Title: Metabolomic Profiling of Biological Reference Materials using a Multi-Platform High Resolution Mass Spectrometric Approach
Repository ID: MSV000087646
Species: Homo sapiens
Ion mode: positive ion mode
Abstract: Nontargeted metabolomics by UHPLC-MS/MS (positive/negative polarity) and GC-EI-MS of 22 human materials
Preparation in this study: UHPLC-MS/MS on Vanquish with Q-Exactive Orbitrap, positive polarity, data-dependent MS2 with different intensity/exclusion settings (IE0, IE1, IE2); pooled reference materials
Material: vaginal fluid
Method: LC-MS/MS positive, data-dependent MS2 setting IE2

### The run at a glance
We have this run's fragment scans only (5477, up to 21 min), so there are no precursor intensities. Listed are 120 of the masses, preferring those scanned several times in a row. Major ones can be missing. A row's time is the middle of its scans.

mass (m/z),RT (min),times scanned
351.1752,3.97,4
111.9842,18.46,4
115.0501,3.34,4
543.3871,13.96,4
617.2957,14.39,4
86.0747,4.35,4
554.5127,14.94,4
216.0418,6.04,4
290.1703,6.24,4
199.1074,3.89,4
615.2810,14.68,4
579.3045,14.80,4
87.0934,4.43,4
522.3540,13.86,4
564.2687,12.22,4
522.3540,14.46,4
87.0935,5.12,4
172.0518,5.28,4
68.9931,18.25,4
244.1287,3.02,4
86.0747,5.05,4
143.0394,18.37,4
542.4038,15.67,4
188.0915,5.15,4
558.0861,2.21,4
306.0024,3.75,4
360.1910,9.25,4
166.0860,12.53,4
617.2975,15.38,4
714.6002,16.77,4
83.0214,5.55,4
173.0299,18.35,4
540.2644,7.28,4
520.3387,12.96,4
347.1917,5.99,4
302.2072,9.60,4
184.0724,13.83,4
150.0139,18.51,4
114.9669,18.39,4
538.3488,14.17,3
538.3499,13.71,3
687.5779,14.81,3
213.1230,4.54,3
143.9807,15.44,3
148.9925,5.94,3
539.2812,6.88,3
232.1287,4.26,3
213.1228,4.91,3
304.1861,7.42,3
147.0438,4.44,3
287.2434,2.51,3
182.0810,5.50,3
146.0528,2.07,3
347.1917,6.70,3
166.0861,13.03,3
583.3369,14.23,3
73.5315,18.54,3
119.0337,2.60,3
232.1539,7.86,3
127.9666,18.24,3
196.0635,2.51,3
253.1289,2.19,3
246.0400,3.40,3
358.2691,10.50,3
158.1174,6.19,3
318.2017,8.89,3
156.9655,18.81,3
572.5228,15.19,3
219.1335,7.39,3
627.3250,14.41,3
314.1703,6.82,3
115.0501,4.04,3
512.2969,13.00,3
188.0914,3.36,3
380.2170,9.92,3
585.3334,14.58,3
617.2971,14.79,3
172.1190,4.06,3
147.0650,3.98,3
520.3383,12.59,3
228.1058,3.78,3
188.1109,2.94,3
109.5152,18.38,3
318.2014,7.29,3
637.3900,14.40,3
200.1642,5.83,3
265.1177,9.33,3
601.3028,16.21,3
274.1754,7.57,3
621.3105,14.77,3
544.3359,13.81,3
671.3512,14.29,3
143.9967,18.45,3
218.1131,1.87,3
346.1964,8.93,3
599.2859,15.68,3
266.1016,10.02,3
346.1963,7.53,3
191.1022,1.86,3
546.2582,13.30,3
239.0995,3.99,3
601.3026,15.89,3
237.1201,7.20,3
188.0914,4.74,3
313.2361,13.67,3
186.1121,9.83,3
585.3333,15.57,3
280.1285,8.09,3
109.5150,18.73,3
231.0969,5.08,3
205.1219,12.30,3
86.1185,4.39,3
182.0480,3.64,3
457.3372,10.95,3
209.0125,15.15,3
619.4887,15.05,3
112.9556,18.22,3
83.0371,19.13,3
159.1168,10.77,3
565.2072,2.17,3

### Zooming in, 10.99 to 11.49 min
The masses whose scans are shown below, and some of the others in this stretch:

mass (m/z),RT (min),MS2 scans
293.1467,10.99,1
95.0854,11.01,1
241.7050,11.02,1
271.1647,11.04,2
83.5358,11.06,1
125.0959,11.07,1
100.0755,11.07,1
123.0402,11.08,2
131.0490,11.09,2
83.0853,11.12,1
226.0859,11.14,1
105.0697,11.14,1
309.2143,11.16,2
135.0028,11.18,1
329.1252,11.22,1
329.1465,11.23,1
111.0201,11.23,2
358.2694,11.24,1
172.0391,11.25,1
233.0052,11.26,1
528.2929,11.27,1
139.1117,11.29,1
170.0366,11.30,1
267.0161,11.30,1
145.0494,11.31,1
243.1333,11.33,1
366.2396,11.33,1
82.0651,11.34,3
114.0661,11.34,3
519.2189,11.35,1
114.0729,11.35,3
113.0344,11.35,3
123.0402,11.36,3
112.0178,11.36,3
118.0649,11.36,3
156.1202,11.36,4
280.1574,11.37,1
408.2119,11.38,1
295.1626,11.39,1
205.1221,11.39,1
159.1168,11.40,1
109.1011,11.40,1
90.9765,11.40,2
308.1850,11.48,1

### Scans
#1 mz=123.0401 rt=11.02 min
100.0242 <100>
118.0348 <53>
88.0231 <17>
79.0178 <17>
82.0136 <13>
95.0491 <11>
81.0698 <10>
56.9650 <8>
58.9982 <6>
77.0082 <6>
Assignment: Likely magnesium adduct ion: MgC4H7N2O+. (p = 0.92)

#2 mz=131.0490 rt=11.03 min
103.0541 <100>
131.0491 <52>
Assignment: The ion is C9H7O+. (p = 0.99).
Peak assignments: 103.0541 C8H7+ loss of CO; 131.0491 C9H7O+ (precursor)
Possible structures for C9H8O2 [M+H-H2O]+ (probability): 0.37 Cinnamic acid, O=C(O)C=Cc1ccccc1; 0.63 something else

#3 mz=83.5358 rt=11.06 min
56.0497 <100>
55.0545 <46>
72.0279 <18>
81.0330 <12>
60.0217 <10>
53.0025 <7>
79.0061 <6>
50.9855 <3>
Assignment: No confident match or formula.

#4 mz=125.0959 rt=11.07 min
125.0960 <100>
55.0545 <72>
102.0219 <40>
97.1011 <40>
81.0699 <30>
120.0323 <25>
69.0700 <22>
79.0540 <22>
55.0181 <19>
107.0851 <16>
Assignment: The ion is C8H13O+. May be an in-source fragment. (p = 1.00).
Peak assignments: 55.0181 C3H3O+ loss of C5H10; 55.0545 C4H7+ loss of C4H6O; 69.0700 C5H9+ loss of C3H4O; 79.0540 C6H7+ loss of C2H6O; 81.0699 C6H9+ loss of C2H4O; 97.1011 C7H13+ loss of CO; 107.0851 C8H11+ loss of H2O; 125.0960 C8H13O+ (precursor)

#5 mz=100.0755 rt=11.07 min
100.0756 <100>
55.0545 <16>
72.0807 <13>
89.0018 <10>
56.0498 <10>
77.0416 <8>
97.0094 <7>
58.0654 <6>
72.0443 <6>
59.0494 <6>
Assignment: The ion is C5H10NO+.

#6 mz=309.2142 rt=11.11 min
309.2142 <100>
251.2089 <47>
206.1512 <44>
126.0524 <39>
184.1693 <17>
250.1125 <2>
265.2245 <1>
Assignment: [M+Na]+ of C15H30N2O3, probably carboxymethyl-dimethyl-[3-(octanoylamino)propyl]azanium, CCCCCCCC(=O)NCCC[N+](C)(C)CC(=O)[O-]. (p = 0.71). Likely class: Carboxylic acids and derivatives.
Peak assignments: 126.0524 C4H9NNaO2+; 184.1693 C11H22NO+ from *CCCNC(=O)CCCCCCC; 206.1512 C11H21NNaO+; 251.2089 C13H28N2NaO+ from *[N+](C)(C)CCCNC(=O)CCCCCCC; 309.2142 C15H30N2NaO3+ (precursor)
Possible structures for C15H30N2O3 [M+Na]+ (probability): 0.71 carboxymethyl-dimethyl-[3-(octanoylamino)propyl]azanium, CCCCCCCC(=O)NCCC[N+](C)(C)CC(=O)[O-]; 0.29 something else

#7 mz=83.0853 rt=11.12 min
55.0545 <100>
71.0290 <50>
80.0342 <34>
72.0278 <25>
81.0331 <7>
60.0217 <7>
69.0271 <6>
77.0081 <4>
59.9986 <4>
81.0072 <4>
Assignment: The ion is C6H11+. A better scan would help confirm this.

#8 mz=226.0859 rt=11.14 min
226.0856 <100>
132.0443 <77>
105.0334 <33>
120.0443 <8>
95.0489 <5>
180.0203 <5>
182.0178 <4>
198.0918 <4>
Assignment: Ion C14H12NO2+, likely [M+H]+ of C14H11NO2; structure open. (p = 0.78).
Peak assignments: 95.0489 C6H7O+; 105.0334 C7H5O+; 120.0443 C7H6NO+; 132.0443 C8H6NO+ loss of C6H6O; 198.0918 C13H12NO+ loss of CO; 226.0856 C14H12NO2+ (precursor)

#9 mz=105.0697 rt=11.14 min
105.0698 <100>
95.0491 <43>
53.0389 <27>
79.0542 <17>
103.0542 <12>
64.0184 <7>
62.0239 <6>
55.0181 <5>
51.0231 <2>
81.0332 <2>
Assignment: The ion is C8H9+.

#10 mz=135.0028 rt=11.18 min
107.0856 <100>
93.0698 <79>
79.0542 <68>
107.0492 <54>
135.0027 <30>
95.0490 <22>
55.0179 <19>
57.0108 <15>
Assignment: No annotation.

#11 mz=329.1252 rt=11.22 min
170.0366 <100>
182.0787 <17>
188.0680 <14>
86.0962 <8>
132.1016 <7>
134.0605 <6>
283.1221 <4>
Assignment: Ion C15H22ClN2O4+, likely [M+H]+ of C15H21ClN2O4; structure open. (p = 0.97). Likely class: Carboxylic acids and derivatives.
Peak assignments: 86.0962 C5H12N+; 132.1016 C6H14NO2+; 134.0605 C8H8NO+; 170.0366 C8H9ClNO+
Possible structures for C15H21ClN2O4 [M+H]+ (probability): 0.06 CC(C)CC(NC(=O)C(N)Cc1ccc(O)c(Cl)c1)C(=O)O (in silico); 0.05 CCC(C)C(NC(=O)C(N)Cc1ccc(O)c(Cl)c1)C(=O)O (in silico); 0.89 something else

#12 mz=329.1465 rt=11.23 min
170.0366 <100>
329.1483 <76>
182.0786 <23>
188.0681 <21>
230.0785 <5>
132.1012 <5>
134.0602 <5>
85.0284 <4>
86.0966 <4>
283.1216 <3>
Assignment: The ion is C16H22N2NaO4+. This ion alone may not settle the call. (p = 0.91).
Peak assignments: 85.0284 C4H5O2+; 86.0966 C5H12N+; 132.1012 C6H14NO2+; 134.0602 C8H8NO+; 170.0366 C11H6O2+•; 182.0786 C7H13NNaO3+; 188.0681 C9H11NNaO2+; 230.0785 C11H13NNaO3+ loss of C5H9NO; 329.1483 C16H22N2NaO4+ (precursor)

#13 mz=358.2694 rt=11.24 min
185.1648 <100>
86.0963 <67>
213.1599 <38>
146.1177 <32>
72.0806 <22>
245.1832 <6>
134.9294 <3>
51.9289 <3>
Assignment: Ion C18H36N3O4+, likely [M+H]+ of C18H35N3O4; structure open. (p = 0.99).
Peak assignments: 72.0806 C4H10N+; 86.0963 C5H12N+; 146.1177 C7H16NO2+; 185.1648 C10H21N2O+; 213.1599 C11H21N2O2+

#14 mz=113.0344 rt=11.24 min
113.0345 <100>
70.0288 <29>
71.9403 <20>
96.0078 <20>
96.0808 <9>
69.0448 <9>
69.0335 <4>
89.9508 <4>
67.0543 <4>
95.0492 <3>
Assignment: [M+H]+ of C4H4N2O2; best candidate, uncertain: Uracil, O=c1cc[nH]c(=O)[nH]1. (p = 0.63).
Peak assignments: 69.0448 C3H5N2+ loss of CO2; 70.0288 C3H4NO+ loss of HNCO; 96.0078 C4H2NO2+ loss of NH3; 113.0345 C4H5N2O2+ (precursor)
Possible structures for C4H4N2O2 [M+H]+ (probability): 0.63 Uracil, O=c1cc[nH]c(=O)[nH]1; 0.37 something else

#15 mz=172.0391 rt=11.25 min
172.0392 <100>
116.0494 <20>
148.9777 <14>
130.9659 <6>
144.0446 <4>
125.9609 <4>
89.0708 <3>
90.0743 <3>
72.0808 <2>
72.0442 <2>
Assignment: The ion is C10H6NO2+. This ion alone may not settle the call.

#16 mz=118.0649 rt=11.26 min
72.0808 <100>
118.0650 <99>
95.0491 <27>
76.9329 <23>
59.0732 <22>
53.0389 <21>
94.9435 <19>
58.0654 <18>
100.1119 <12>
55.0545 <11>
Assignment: The ion is C8H8N+.

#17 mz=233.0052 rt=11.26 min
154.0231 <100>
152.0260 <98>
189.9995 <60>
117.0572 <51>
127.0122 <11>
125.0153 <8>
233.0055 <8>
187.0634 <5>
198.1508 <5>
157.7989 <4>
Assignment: The ion is C9H9Cl2N2O+. The selected precursor is its M+2 isotope peak.

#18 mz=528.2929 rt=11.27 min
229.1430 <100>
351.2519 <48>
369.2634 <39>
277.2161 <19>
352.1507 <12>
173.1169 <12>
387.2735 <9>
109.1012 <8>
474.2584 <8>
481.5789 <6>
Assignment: Tentatively the lipid LPE 18:1;O3 (C23H46NO10P, [M+H]+). A better scan would help confirm this. (p = 0.56).
Peak assignments: 109.1012 C8H13+; 173.1169 C9H17O3+; 229.1430 C12H21O4+; 277.2161 C18H29O2+; 351.2519 C21H35O4+; 352.1507 C14H27NO7P+; 369.2634 C21H37O5+; 387.2735 C21H39O6+

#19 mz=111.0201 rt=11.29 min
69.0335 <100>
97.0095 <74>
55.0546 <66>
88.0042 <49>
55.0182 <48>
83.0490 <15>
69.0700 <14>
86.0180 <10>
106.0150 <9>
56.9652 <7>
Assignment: Tentative composition C4H8KO+. This ion alone may not settle the call.

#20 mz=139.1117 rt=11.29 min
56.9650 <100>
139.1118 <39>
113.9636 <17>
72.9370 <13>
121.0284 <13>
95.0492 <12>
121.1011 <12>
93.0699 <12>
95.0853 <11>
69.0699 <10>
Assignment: The ion is C9H15O+. Much of the strong signal is not assigned to this ion.

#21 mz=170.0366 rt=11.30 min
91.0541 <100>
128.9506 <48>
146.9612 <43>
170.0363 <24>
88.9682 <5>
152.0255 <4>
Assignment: Tentative composition C8H9ClNO+. (p = 0.57).
Peak assignments: 91.0541 C7H7+ loss of CH2ClNO; 170.0363 C8H9ClNO+ (precursor)

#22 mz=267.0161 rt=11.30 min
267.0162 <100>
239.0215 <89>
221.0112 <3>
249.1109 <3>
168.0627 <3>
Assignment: Precursor loses CO to 239.0215. Ranked ion formulas (unconfirmed): C8H11O8S+, score 0.33.

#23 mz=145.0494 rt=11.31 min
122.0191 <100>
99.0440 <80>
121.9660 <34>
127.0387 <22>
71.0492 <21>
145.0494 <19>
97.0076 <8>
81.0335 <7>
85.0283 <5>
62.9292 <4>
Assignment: The ion is C6H9O4+.

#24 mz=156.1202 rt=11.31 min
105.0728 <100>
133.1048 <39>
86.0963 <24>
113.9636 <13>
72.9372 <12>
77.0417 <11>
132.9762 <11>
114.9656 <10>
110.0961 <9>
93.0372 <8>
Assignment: Unknown.

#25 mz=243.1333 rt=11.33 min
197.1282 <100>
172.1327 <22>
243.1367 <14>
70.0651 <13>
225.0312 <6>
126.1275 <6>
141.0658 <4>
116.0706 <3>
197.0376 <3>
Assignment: Ion C11H19N2O4+, likely [M+H]+ of C11H18N2O4; structure open. (p = 0.97).
Peak assignments: 70.0651 C4H8N+; 126.1275 C8H16N+; 172.1327 C9H18NO2+ loss of C2HNO2; 197.1282 C10H17N2O2+ loss of CH2O2

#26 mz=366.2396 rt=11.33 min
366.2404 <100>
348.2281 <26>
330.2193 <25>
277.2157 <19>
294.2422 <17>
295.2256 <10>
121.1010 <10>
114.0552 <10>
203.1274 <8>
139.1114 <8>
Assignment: Tentative composition C17H37NO5P+. (p = 0.58).
Peak assignments: 114.0552 C5H8NO2+; 121.1010 C9H13+; 139.1114 C9H15O+; 330.2193 C17H33NO3P+ loss of 2 H2O; 348.2281 C17H35NO4P+ loss of H2O; 366.2404 C17H37NO5P+ (precursor)
Possible structures for C17H36NO5P [M+H]+ (probability): 0.16 CCC(O)CCC1C(NO)CC(O)C1CCCCCCP(C)(=O)O; 0.84 something else

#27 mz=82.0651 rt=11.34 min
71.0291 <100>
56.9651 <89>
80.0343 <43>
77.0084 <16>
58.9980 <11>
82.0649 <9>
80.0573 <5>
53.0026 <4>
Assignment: The ion is C5H8N+. This ion alone may not settle the call. Much of the strong signal is not assigned to this ion.

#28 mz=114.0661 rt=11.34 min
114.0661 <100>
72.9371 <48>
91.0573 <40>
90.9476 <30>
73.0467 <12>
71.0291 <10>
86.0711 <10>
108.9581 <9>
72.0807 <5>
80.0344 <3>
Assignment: Tentative composition C4H8N3O+. This spectrum alone may not be enough to confirm it. Much of the strong signal is not assigned to this ion.

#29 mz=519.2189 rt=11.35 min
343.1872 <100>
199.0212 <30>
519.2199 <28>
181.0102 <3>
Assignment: Ion C25H36NaO10+, likely [M+Na]+ of C25H36O10; structure open. (p = 0.92).
Peak assignments: 199.0212 C6H8NaO6+; 343.1872 C19H28NaO4+; 519.2199 C25H36NaO10+ (precursor)

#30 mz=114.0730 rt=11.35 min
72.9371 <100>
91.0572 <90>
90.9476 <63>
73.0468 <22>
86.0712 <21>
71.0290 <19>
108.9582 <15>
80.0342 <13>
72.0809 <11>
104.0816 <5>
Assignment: Unknown.

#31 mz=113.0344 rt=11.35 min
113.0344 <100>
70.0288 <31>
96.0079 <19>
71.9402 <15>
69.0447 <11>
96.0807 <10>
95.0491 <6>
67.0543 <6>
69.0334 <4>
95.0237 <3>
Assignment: [M+H]+ of C4H4N2O2; best candidate, uncertain: Uracil, O=c1cc[nH]c(=O)[nH]1. (p = 0.63).
Peak assignments: 69.0447 C3H5N2+ loss of CO2; 70.0288 C3H4NO+ loss of HNCO; 95.0237 C4H3N2O+ loss of H2O; 96.0079 C4H2NO2+ loss of NH3; 113.0344 C4H5N2O2+ (precursor)
Possible structures for C4H4N2O2 [M+H]+ (probability): 0.63 Uracil, O=c1cc[nH]c(=O)[nH]1; 0.37 something else

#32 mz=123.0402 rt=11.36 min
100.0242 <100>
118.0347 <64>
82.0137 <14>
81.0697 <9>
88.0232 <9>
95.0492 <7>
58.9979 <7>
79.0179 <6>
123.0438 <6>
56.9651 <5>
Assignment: Likely magnesium adduct ion: MgC4H7N2O+. (p = 0.92)

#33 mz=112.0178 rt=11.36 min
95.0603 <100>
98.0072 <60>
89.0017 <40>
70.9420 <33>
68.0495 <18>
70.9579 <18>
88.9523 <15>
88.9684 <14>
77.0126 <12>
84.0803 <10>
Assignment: Likely inorganic or metal-containing ion. A better scan would help confirm this. (p = 0.78)

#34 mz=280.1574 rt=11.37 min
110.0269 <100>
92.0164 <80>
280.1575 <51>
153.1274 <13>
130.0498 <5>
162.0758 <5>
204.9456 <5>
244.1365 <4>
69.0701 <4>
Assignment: Ranked ion formulas (unconfirmed): C12H26NO4S+, score 0.90. If right, neutral C12H25NO4S, [M+H]+. Under C12H26NO4S+: assigned product ions: 244.1365 C12H22NO2S+, 162.0758 C6H12NO4+, 153.1274 C10H17O+, 130.0498 C5H8NO3+, 110.0269 C2H8NO2S+, 92.0164 C2H6NOS+.

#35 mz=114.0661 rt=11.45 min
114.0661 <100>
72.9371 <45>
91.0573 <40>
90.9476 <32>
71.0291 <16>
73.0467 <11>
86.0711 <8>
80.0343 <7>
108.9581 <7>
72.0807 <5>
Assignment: Tentative composition C4H8N3O+. This spectrum alone may not be enough to confirm it. Much of the strong signal is not assigned to this ion.

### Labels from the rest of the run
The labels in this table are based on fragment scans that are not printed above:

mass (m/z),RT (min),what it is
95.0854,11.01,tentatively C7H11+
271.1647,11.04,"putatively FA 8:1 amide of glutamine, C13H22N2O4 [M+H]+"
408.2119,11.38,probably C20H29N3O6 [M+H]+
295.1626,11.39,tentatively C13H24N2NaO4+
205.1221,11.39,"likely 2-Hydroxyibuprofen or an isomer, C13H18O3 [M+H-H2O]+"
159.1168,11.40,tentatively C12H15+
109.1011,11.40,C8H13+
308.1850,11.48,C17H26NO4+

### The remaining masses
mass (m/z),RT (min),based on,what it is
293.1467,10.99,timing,probably [M+Na]+ of the molecule that gives 271.1647 (putatively FA 8:1 amide of glutamine)
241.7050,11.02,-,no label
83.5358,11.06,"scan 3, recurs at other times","no label (perhaps background, or a peak's tail)"
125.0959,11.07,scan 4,C8H13O+
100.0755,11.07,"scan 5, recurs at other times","probably C5H10NO+ (perhaps background, or a peak's tail)"
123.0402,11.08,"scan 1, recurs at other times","probably a magnesium adduct ion (perhaps background, or a peak's tail)"
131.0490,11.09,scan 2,C9H7O+
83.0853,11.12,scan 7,probably C6H11+
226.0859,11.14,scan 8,probably C14H11NO2 [M+H]+
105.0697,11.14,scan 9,probably C8H9+
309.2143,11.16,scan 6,"likely carboxymethyl-dimethyl-[3-(octanoylamino)propyl]azanium, C15H30N2O3 [M+Na]+, usually a lab contaminant"
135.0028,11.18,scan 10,no label
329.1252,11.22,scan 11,probably C15H21ClN2O4 [M+H]+
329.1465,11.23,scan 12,probably C16H22N2NaO4+
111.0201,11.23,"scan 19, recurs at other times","tentatively C4H8KO+ (perhaps background, or a peak's tail)"
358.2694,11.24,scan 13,probably C18H35N3O4 [M+H]+
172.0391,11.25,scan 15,probably C10H6NO2+
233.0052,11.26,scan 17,perhaps an isotope peak of C9H9Cl2N2O+
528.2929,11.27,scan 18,"tentatively LPE 18:1;O3, C23H46NO10P [M+H]+"
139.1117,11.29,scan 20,probably C9H15O+ (the spectrum may be mixed)
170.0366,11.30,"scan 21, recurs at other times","tentatively C8H9ClNO+ (perhaps background, or a peak's tail)"
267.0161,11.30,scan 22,no label
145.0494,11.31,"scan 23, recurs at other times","probably C6H9O4+ (perhaps background, or a peak's tail)"
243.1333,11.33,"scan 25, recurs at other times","probably C11H18N2O4 [M+H]+ (perhaps background, or a peak's tail)"
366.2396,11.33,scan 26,tentatively C17H37NO5P+
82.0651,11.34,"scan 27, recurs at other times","probably C5H8N+ (the spectrum may be mixed) (perhaps background, or a peak's tail)"
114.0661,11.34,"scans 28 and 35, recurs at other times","tentatively C4H8N3O+ (the spectrum may be mixed) (perhaps background, or a peak's tail)"
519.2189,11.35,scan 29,probably C25H36O10 [M+Na]+
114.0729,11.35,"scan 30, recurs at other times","no label (perhaps background, or a peak's tail)"
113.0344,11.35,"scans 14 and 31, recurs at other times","tentatively Uracil, C4H4N2O2 [M+H]+ (perhaps background, or a peak's tail)"
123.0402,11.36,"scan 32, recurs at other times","probably a magnesium adduct ion (perhaps background, or a peak's tail)"
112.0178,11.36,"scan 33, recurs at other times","probably an inorganic or metal-containing ion (perhaps background, or a peak's tail)"
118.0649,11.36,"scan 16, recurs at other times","probably C8H8N+ (perhaps background, or a peak's tail)"
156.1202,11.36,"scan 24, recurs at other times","no label (perhaps background, or a peak's tail)"
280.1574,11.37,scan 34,no label
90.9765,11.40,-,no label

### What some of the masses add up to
- At 11.04 min, 2 masses probably come from one molecule, putatively FA 8:1 amide of glutamine (C13H22N2O4): 271.1647 [M+H]+ and 293.1467 [M+Na]+.